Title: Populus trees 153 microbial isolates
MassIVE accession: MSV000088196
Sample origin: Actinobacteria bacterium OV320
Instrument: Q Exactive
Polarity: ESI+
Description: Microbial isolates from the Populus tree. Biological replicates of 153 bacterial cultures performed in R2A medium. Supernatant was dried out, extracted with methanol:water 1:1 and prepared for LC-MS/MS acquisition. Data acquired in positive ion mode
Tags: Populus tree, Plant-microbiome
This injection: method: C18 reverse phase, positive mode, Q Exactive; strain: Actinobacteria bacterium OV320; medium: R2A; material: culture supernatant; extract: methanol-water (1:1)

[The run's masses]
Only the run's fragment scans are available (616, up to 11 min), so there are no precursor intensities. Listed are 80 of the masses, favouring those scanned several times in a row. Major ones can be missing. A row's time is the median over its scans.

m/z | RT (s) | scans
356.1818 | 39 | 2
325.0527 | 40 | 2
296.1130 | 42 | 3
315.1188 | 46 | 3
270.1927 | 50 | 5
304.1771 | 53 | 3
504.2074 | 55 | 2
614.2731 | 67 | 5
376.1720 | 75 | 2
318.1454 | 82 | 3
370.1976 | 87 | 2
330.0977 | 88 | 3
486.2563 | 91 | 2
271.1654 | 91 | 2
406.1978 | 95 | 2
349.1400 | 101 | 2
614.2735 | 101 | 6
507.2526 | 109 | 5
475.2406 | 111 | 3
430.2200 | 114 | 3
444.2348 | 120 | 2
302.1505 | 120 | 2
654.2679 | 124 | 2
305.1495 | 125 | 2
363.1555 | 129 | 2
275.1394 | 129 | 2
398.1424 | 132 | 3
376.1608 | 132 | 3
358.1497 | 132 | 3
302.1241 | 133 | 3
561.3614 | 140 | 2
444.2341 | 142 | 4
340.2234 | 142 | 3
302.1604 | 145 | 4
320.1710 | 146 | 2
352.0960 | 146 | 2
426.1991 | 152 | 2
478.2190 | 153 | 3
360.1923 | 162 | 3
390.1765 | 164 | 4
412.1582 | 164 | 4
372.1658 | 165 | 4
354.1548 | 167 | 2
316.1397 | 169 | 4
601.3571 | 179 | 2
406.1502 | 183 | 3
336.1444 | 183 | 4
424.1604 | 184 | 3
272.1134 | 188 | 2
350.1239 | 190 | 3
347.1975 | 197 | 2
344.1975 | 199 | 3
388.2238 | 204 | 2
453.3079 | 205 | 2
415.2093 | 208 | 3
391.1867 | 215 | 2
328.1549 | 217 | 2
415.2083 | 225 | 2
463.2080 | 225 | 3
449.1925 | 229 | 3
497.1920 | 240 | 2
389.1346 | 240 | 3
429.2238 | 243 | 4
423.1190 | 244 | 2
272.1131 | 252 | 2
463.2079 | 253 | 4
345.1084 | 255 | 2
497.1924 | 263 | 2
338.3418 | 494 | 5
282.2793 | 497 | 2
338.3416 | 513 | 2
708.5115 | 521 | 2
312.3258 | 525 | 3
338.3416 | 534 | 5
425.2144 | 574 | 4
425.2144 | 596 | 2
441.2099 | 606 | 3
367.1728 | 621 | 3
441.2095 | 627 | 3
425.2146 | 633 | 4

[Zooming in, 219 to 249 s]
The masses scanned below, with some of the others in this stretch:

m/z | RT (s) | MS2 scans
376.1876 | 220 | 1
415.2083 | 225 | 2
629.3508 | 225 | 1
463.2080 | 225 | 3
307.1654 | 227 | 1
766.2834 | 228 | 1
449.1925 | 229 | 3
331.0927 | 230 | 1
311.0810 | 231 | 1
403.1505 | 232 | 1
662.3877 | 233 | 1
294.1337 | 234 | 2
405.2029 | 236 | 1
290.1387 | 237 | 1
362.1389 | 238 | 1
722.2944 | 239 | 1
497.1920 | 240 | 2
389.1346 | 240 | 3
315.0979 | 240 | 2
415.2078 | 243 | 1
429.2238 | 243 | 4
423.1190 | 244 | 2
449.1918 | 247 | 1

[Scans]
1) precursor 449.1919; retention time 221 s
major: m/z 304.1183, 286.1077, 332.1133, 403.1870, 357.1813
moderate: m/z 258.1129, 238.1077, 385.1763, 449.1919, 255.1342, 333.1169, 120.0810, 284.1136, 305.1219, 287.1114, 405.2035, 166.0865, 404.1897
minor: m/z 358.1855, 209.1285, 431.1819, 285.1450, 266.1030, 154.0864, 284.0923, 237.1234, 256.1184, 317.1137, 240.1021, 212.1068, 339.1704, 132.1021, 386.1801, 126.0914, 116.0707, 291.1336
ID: C22H29N2O8+; most likely C22H28N2O8 as [M+H]+. No structure assigned. (p = 0.96). Class: Carboxylic acids and derivatives.
Fragment ions: 120.0810 = C8H10N+ | 166.0865 = C9H12NO2+ | 238.1077 = C12H16NO4+ | 255.1342 = C12H19N2O4+ (loss of C10H10O4) | 258.1129 = C15H16NO3+ (loss of C7H13NO5) | 284.1136 = C13H18NO6+ (loss of C9H11NO2) | 286.1077 = C16H16NO4+ (loss of C6H13NO4) | 304.1183 = C16H18NO5+ (loss of C6H11NO3) | 332.1133 = C17H18NO6+ (loss of C5H11NO2) | 357.1813 = C20H25N2O4+ (loss of C2H4O4) | 385.1763 = C21H25N2O5+ (loss of CH2O2 + H2O) | 403.1870 = C21H27N2O6+ (loss of CH2O2) | 405.2035 = C21H29N2O6+ (loss of CO2) | 449.1919 = precursor

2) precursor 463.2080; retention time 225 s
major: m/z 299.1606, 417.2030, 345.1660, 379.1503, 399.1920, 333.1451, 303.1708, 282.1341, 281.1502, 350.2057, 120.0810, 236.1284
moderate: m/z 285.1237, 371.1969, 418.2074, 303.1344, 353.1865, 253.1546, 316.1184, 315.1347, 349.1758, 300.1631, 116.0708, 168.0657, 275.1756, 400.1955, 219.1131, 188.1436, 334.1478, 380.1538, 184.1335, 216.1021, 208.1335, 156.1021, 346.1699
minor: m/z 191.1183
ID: C23H31N2O8+; most likely C23H30N2O8 as [M+H]+. No structure assigned. (p = 0.96).
Fragment ions: 116.0708 = C5H10NO2+ | 120.0810 = C8H10N+ | 156.1021 = C8H14NO2+ | 168.0657 = C8H10NO3+ | 184.1335 = C10H18NO2+ | 188.1436 = C13H18N+ | 191.1183 = C11H15N2O+ | 208.1335 = C12H18NO2+ | 216.1021 = C13H14NO2+ | 219.1131 = C12H15N2O2+ | 236.1284 = C13H18NO3+ | 253.1546 = C13H21N2O3+ | 275.1756 = C16H23N2O2+ (loss of C7H8O6) | 281.1502 = C14H21N2O4+ (loss of C9H10O4) | 282.1341 = C14H20NO5+ (loss of C9H11NO3) | 285.1237 = C16H17N2O3+ (loss of C7H14O5) | 299.1606 = C14H23N2O5+ (loss of C9H8O3) | 303.1344 = C16H19N2O4+ (loss of C7H12O4) | 303.1708 = C17H23N2O3+ (loss of C6H8O5) | 315.1347 = C17H19N2O4+ (loss of C6H12O4) | 316.1184 = C17H18NO5+ (loss of C6H13NO3) | 333.1451 = C17H21N2O5+ (loss of C6H10O3) | 345.1660 = C15H25N2O7+ (loss of C8H6O) | 349.1758 = C18H25N2O5+ (loss of C5H6O3) | 353.1865 = C21H25N2O3+ (loss of C2H6O5) | 371.1969 = C21H27N2O4+ (loss of C2H4O4) | 379.1503 = C18H23N2O7+ (loss of C5H8O) | 399.1920 = C22H27N2O5+ (loss of CH2O2 + H2O) | 417.2030 = C22H29N2O6+ (loss of CH2O2)

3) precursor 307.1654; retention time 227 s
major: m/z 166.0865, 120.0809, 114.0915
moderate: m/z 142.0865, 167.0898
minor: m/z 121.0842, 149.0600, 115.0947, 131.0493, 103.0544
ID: Tentatively Acetyl-valyl-phenylalanine, CC(=O)NC(C(=O)NC(Cc1ccccc1)C(=O)O)C(C)C or a related isomer (C16H22N2O4, [M+H]+). (p = 0.53).
Fragment ions: 114.0915 = C6H12NO+ (loss of C10H11NO3) | 120.0809 = C8H10N+ (loss of C8H13NO4) | 142.0865 = C7H12NO2+ (loss of C9H11NO2) | 166.0865 = C9H12NO2+ (loss of C7H11NO2)

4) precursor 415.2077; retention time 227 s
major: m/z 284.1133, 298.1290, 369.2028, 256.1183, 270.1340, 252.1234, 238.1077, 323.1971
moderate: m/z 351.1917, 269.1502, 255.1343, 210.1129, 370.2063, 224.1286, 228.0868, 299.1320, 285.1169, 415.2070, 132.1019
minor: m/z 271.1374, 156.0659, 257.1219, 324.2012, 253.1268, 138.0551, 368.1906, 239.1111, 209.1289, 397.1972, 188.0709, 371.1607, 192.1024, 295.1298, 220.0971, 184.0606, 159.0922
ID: C19H31N2O8+; most likely C19H30N2O8 as [M+H]+. No structure assigned. (p = 0.86).
Fragment ions: 132.1019 = C6H14NO2+ | 138.0551 = C7H8NO2+ | 156.0659 = C7H10NO3+ | 210.1129 = C11H16NO3+ | 224.1286 = C12H18NO3+ (loss of C7H13NO5) | 228.0868 = C10H14NO5+ (loss of C9H17NO3) | 238.1077 = C12H16NO4+ (loss of C7H15NO4) | 252.1234 = C13H18NO4+ (loss of C6H13NO4) | 255.1343 = C12H19N2O4+ (loss of C7H12O4) | 256.1183 = C12H18NO5+ (loss of C7H13NO3) | 269.1502 = C13H21N2O4+ (loss of C6H10O4) | 270.1340 = C13H20NO5+ (loss of C6H11NO3) | 284.1133 = C13H18NO6+ (loss of C6H13NO2) | 298.1290 = C14H20NO6+ (loss of C5H11NO2) | 323.1971 = C17H27N2O4+ (loss of C2H4O4) | 351.1917 = C18H27N2O5+ (loss of CH2O2 + H2O) | 369.2028 = C18H29N2O6+ (loss of CH2O2) | 415.2070 = precursor

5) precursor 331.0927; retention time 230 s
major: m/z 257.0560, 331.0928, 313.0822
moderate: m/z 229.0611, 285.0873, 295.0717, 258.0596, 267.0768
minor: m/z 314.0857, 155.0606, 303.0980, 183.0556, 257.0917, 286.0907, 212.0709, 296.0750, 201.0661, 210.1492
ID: C16H15N2O6+; most likely C16H14N2O6 as [M+H]+. No structure assigned. (p = 0.86).
Fragment ions: 229.0611 = C12H9N2O3+ (loss of C4H6O3) | 257.0560 = C13H9N2O4+ (loss of C3H6O2) | 267.0768 = C15H11N2O3+ (loss of CH2O2 + H2O) | 285.0873 = C15H13N2O4+ (loss of CH2O2) | 295.0717 = C16H11N2O4+ (loss of 2 H2O) | 313.0822 = C16H13N2O5+ (loss of H2O) | 331.0928 = precursor

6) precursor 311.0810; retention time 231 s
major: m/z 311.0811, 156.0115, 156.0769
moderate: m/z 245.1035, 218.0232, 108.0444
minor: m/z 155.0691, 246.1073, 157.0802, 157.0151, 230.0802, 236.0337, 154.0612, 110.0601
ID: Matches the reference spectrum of Sulfadimethoxine. Formula C12H14N4O4S, ion [M+H]+, structure COc1cc(NS(=O)(=O)c2ccc(N)cc2)nc(OC)n1.
Fragment ions: 108.0444 = C6H6NO+ | 156.0115 = C6H6NO2S+ (piece *S(=O)(=O)c1ccc(N)cc1) | 156.0769 = C6H10N3O2+ (piece *Nc1cc(OC)nc(OC)n1) | 218.0232 = C6H8N3O4S+ (piece *S(=O)(=O)Nc1cc(OC)nc(OC)n1) | 245.1035 = C12H13N4O2+ (loss of H2O2S) | 311.0811 = precursor

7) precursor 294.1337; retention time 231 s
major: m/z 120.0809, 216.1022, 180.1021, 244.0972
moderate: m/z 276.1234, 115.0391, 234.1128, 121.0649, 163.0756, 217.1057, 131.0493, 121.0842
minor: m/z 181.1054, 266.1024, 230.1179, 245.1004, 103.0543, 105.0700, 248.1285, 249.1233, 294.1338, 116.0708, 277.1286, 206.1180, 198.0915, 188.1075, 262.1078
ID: C15H20NO5+; most likely C15H19NO5 as [M+H]+. No structure assigned. (p = 1.00).
Fragment ions: 115.0391 = C5H7O3+ (loss of C10H13NO2) | 120.0809 = C8H10N+ (loss of C7H10O5) | 121.0649 = C8H9O+ (loss of C7H11NO4) | 131.0493 = C9H7O+ (loss of C6H13NO4) | 163.0756 = C10H11O2+ (loss of C5H9NO3) | 180.1021 = C10H14NO2+ (loss of C5H6O3) | 216.1022 = C13H14NO2+ (loss of C2H6O3) | 234.1128 = C13H16NO3+ (loss of C2H4O2) | 244.0972 = C14H14NO3+ | 276.1234 = C15H18NO4+ (loss of H2O) | 294.1338 = precursor
Structure candidates for C15H19NO5 [M+H]+, most likely first: COC(=O)C(Cc1ccccc1)NC(=O)CC(C)C(=O)O (0.06) | COC(=O)C(Cc1ccccc1)NC(=O)CCCC(=O)O (0.05) | COC(=O)C(Cc1ccccc1)NC(=O)C(C)CC(=O)O (0.05) | not listed (0.84)

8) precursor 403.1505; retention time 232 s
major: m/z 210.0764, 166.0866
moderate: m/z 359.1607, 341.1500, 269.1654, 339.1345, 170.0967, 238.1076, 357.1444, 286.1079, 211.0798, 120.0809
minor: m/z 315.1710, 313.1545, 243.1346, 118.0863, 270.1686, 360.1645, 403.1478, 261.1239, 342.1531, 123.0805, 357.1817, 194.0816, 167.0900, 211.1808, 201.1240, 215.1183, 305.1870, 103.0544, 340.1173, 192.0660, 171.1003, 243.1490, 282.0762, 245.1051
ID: C20H23N2O7+; most likely C20H22N2O7 as [M+H]+. No structure assigned. (p = 0.85). Class: Carboxylic acids and derivatives.
Fragment ions: 120.0809 = C8H10N+ | 166.0866 = C9H12NO2+ | 170.0967 = C12H12N+ | 210.0764 = C10H12NO4+ (loss of C10H11NO3) | 238.1076 = C12H16NO4+ (loss of C8H7NO3) | 269.1654 = C17H21N2O+ (loss of C3H2O6) | 286.1079 = C16H16NO4+ (loss of C4H7NO3) | 315.1710 = C18H23N2O3+ (loss of C2O4) | 339.1345 = C19H19N2O4+ (loss of CH2O2 + H2O) | 341.1500 = C19H21N2O4+ (loss of CH2O3) | 357.1444 = C19H21N2O5+ (loss of CH2O2) | 359.1607 = C19H23N2O5+ (loss of CO2) | 403.1478 = precursor

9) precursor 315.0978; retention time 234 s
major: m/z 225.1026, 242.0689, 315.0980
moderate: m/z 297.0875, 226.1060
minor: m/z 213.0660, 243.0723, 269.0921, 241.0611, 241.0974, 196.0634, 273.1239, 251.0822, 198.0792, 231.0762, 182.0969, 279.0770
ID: C16H15N2O5+; most likely C16H14N2O5 as [M+H]+. No structure assigned. (p = 0.96).
Fragment ions: 213.0660 = C12H9N2O2+ (loss of C4H6O3) | 225.1026 = C14H13N2O+ (loss of C2H2O4) | 242.0689 = C13H10N2O3+• | 297.0875 = C16H13N2O4+ (loss of H2O) | 315.0980 = precursor

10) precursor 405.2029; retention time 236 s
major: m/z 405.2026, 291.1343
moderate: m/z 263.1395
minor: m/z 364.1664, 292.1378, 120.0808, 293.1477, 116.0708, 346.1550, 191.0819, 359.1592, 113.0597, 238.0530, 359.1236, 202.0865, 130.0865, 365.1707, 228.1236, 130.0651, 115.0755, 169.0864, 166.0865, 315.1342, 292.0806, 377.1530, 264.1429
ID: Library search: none. Formula: undetermined. Fragments with one fitting formula: 120.0808 C8H10N+, 116.0708 C5H10NO2+.

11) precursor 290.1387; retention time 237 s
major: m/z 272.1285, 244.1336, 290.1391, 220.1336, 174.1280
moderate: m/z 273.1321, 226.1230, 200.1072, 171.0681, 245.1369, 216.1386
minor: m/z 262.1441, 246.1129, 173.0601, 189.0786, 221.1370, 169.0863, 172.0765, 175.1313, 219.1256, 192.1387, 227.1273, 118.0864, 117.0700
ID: C16H20NO4+; most likely C16H19NO4 as [M+H]+. No structure assigned. (p = 0.86).
Fragment ions: 174.1280 = C12H16N+ (loss of C4H4O4) | 200.1072 = C13H14NO+ (loss of C3H6O3) | 216.1386 = C14H18NO+ (loss of C2H2O3) | 220.1336 = C13H18NO2+ (loss of C3H2O2) | 226.1230 = C15H16NO+ (loss of CH2O2 + H2O) | 244.1336 = C15H18NO2+ (loss of CH2O2) | 262.1441 = C15H20NO3+ (loss of CO) | 272.1285 = C16H18NO3+ (loss of H2O) | 290.1391 = precursor

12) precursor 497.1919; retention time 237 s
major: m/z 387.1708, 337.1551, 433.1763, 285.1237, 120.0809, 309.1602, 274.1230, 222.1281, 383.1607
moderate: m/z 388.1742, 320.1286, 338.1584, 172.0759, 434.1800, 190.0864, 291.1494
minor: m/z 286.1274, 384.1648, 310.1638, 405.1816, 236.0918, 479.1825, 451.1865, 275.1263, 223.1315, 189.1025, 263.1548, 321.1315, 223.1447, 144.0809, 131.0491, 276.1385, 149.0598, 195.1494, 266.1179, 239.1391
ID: C26H29N2O8+; most likely C26H28N2O8 as [M+H]+. No structure assigned. (p = 0.95). Class: Carboxylic acids and derivatives.
Fragment ions: 120.0809 = C8H10N+ | 172.0759 = C11H10NO+ | 190.0864 = C11H12NO2+ | 222.1281 = C16H16N+ | 274.1230 = C19H16NO+ | 285.1237 = C16H17N2O3+ | 291.1494 = C19H19N2O+ | 309.1602 = C19H21N2O2+ (loss of C7H8O6) | 320.1286 = C20H18NO3+ (loss of C6H11NO5) | 337.1551 = C20H21N2O3+ (loss of C6H8O5) | 383.1607 = C21H23N2O5+ (loss of C5H6O3) | 387.1708 = C24H23N2O3+ (loss of C2H6O5) | 433.1763 = C25H25N2O5+ (loss of CH2O2 + H2O)

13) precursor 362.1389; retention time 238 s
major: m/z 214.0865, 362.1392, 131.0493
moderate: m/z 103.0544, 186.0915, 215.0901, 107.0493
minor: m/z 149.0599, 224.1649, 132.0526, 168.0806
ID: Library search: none. Formula candidates: C14H24N3O6S+, score 0.12. Fragments with one fitting formula: 103.0544 C8H7+.

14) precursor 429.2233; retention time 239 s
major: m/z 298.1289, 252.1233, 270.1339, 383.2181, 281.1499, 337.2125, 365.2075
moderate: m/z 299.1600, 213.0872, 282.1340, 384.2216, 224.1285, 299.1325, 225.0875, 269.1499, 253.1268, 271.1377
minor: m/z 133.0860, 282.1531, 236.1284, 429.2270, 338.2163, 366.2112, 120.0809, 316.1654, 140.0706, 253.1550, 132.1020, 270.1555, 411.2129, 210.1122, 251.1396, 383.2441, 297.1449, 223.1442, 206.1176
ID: C20H33N2O8+; most likely C20H32N2O8 as [M+H]+. No structure assigned. (p = 0.97).
Fragment ions: 133.0860 = C6H13O3+ | 213.0872 = C9H13N2O4+ | 224.1285 = C12H18NO3+ | 225.0875 = C10H13N2O4+ | 252.1233 = C13H18NO4+ (loss of C7H15NO4) | 269.1499 = C13H21N2O4+ (loss of C7H12O4) | 270.1339 = C13H20NO5+ (loss of C7H13NO3) | 281.1499 = C14H21N2O4+ (loss of C6H12O4) | 282.1340 = C14H20NO5+ (loss of C6H13NO3) | 298.1289 = C14H20NO6+ (loss of C6H13NO2) | 299.1600 = C14H23N2O5+ (loss of C6H10O3) | 337.2125 = C18H29N2O4+ (loss of C2H4O4) | 365.2075 = C19H29N2O5+ (loss of CH2O2 + H2O) | 383.2181 = C19H31N2O6+ (loss of CH2O2) | 429.2270 = precursor

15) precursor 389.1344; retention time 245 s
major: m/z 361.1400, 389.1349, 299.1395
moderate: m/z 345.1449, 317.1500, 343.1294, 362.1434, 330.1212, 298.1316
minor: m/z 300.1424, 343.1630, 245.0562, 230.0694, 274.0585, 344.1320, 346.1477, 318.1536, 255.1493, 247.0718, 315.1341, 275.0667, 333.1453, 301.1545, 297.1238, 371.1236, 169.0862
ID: Best ion formula, uncertain: C19H21N2O7+. (p = 0.74).
Fragment ions: 299.1395 = C17H19N2O3+ (loss of C2H2O4) | 317.1500 = C17H21N2O4+ (loss of C2O3) | 343.1294 = C18H19N2O5+ (loss of CH2O2) | 345.1449 = C18H21N2O5+ (loss of CO2) | 361.1400 = C18H21N2O6+ (loss of CO) | 389.1349 = precursor

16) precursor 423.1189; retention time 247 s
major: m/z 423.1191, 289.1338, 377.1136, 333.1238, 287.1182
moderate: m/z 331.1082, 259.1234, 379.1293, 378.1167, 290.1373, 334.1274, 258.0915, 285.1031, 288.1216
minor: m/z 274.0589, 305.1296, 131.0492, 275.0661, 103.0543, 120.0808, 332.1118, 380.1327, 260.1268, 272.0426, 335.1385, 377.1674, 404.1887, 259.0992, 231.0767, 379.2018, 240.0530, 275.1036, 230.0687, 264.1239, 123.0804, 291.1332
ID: C22H19N2O7+; most likely C22H18N2O7 as [M+H]+. No structure assigned. (p = 0.96).
Fragment ions: 258.0915 = C18H12NO+ (loss of C4H7NO6) | 259.1234 = C18H15N2+ (loss of C4H4O7) | 285.1031 = C19H13N2O+ (loss of C3H6O6) | 287.1182 = C19H15N2O+ (loss of C3H4O6) | 289.1338 = C19H17N2O+ (loss of C3H2O6) | 305.1296 = C19H17N2O2+ (loss of C3H2O5) | 331.1082 = C20H15N2O3+ (loss of C2H4O4) | 333.1238 = C20H17N2O3+ (loss of C2H2O4) | 377.1136 = C21H17N2O5+ (loss of CH2O2) | 379.1293 = C21H19N2O5+ (loss of CO2) | 423.1191 = precursor

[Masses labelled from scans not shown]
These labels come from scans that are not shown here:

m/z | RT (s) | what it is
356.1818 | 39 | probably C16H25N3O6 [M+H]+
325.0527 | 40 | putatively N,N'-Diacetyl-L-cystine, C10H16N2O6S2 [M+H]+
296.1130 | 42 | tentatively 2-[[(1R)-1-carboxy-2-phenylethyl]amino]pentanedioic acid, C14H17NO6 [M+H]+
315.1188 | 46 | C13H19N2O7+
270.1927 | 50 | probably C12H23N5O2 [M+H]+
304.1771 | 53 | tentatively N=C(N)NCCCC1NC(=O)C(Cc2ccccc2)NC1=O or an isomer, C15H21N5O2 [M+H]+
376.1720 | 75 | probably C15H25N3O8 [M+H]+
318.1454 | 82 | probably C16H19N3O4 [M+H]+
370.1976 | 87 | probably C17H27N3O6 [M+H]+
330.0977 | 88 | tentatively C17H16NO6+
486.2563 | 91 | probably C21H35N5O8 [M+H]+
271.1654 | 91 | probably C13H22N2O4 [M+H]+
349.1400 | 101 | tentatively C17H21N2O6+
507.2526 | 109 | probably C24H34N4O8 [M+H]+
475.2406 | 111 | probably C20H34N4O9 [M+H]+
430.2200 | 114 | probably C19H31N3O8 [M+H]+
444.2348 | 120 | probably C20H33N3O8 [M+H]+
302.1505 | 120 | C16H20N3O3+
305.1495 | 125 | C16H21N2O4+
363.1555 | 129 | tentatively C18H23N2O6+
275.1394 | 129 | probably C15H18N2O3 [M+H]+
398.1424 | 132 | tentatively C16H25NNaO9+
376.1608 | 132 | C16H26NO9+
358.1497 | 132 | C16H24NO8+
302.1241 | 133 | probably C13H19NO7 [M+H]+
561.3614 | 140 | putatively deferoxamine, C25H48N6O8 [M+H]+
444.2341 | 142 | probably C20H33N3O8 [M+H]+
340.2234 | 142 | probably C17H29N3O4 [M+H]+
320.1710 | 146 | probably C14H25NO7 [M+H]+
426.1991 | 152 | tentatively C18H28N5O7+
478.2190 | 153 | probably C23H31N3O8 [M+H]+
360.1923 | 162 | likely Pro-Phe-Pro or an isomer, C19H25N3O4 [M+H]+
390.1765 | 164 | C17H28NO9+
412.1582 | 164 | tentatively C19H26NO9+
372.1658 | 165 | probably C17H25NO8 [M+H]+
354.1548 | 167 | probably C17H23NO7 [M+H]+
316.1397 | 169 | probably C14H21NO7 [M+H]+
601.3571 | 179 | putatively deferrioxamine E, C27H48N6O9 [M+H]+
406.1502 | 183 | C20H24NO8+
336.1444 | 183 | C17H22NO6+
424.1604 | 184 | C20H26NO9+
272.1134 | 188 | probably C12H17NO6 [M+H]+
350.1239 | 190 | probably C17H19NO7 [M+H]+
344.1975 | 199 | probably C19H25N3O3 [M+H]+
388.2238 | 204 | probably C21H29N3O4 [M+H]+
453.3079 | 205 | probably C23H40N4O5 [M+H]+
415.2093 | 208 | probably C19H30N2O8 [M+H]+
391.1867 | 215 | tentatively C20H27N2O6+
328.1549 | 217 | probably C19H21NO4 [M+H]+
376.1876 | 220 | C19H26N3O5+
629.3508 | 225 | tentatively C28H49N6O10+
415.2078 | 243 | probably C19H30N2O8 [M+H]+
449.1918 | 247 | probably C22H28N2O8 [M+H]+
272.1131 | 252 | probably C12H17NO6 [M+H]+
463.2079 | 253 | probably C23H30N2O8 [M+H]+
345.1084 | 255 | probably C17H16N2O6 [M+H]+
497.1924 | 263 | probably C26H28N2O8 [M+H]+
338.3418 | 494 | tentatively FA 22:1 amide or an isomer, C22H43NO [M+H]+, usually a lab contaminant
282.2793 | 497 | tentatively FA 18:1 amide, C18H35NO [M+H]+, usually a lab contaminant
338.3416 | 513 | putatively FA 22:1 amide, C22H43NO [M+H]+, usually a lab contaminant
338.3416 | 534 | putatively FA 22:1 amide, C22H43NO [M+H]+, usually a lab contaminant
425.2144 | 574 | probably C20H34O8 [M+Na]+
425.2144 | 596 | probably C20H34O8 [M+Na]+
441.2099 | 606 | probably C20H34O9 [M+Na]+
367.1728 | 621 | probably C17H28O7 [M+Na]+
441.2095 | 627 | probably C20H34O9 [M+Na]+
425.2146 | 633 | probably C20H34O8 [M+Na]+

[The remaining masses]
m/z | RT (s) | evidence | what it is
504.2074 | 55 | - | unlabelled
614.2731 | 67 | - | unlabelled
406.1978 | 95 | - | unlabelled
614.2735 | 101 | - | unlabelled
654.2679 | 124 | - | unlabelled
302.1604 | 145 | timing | probably [M+H-H2O]+ of the molecule that gives 320.1710 (C14H25NO7)
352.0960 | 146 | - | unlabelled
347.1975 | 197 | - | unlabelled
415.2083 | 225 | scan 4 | probably C19H30N2O8 [M+H]+
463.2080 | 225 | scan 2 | probably C23H30N2O8 [M+H]+
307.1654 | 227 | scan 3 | tentatively Acetyl-valyl-phenylalanine or an isomer, C16H22N2O4 [M+H]+
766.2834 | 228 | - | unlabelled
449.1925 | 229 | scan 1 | probably C22H28N2O8 [M+H]+
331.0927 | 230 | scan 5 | probably C16H14N2O6 [M+H]+
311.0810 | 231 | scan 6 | putatively Sulfadimethoxine, C12H14N4O4S [M+H]+, often an added standard
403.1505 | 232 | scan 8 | probably C20H22N2O7 [M+H]+
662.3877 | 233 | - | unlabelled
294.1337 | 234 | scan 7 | probably C15H19NO5 [M+H]+
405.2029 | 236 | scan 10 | unlabelled
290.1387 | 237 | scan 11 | probably C16H19NO4 [M+H]+
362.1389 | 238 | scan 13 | unlabelled
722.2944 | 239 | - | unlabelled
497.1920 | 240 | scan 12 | probably C26H28N2O8 [M+H]+
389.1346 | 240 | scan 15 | tentatively C19H21N2O7+
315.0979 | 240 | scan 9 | probably C16H14N2O5 [M+H]+
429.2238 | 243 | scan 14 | probably C20H32N2O8 [M+H]+
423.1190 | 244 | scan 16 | probably C22H18N2O7 [M+H]+
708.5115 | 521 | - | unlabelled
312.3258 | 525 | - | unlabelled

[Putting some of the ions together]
- At 146 s, 2 masses probably come from one molecule, C14H25NO7: 320.1710 [M+H]+ and 302.1604 [M+H-H2O]+.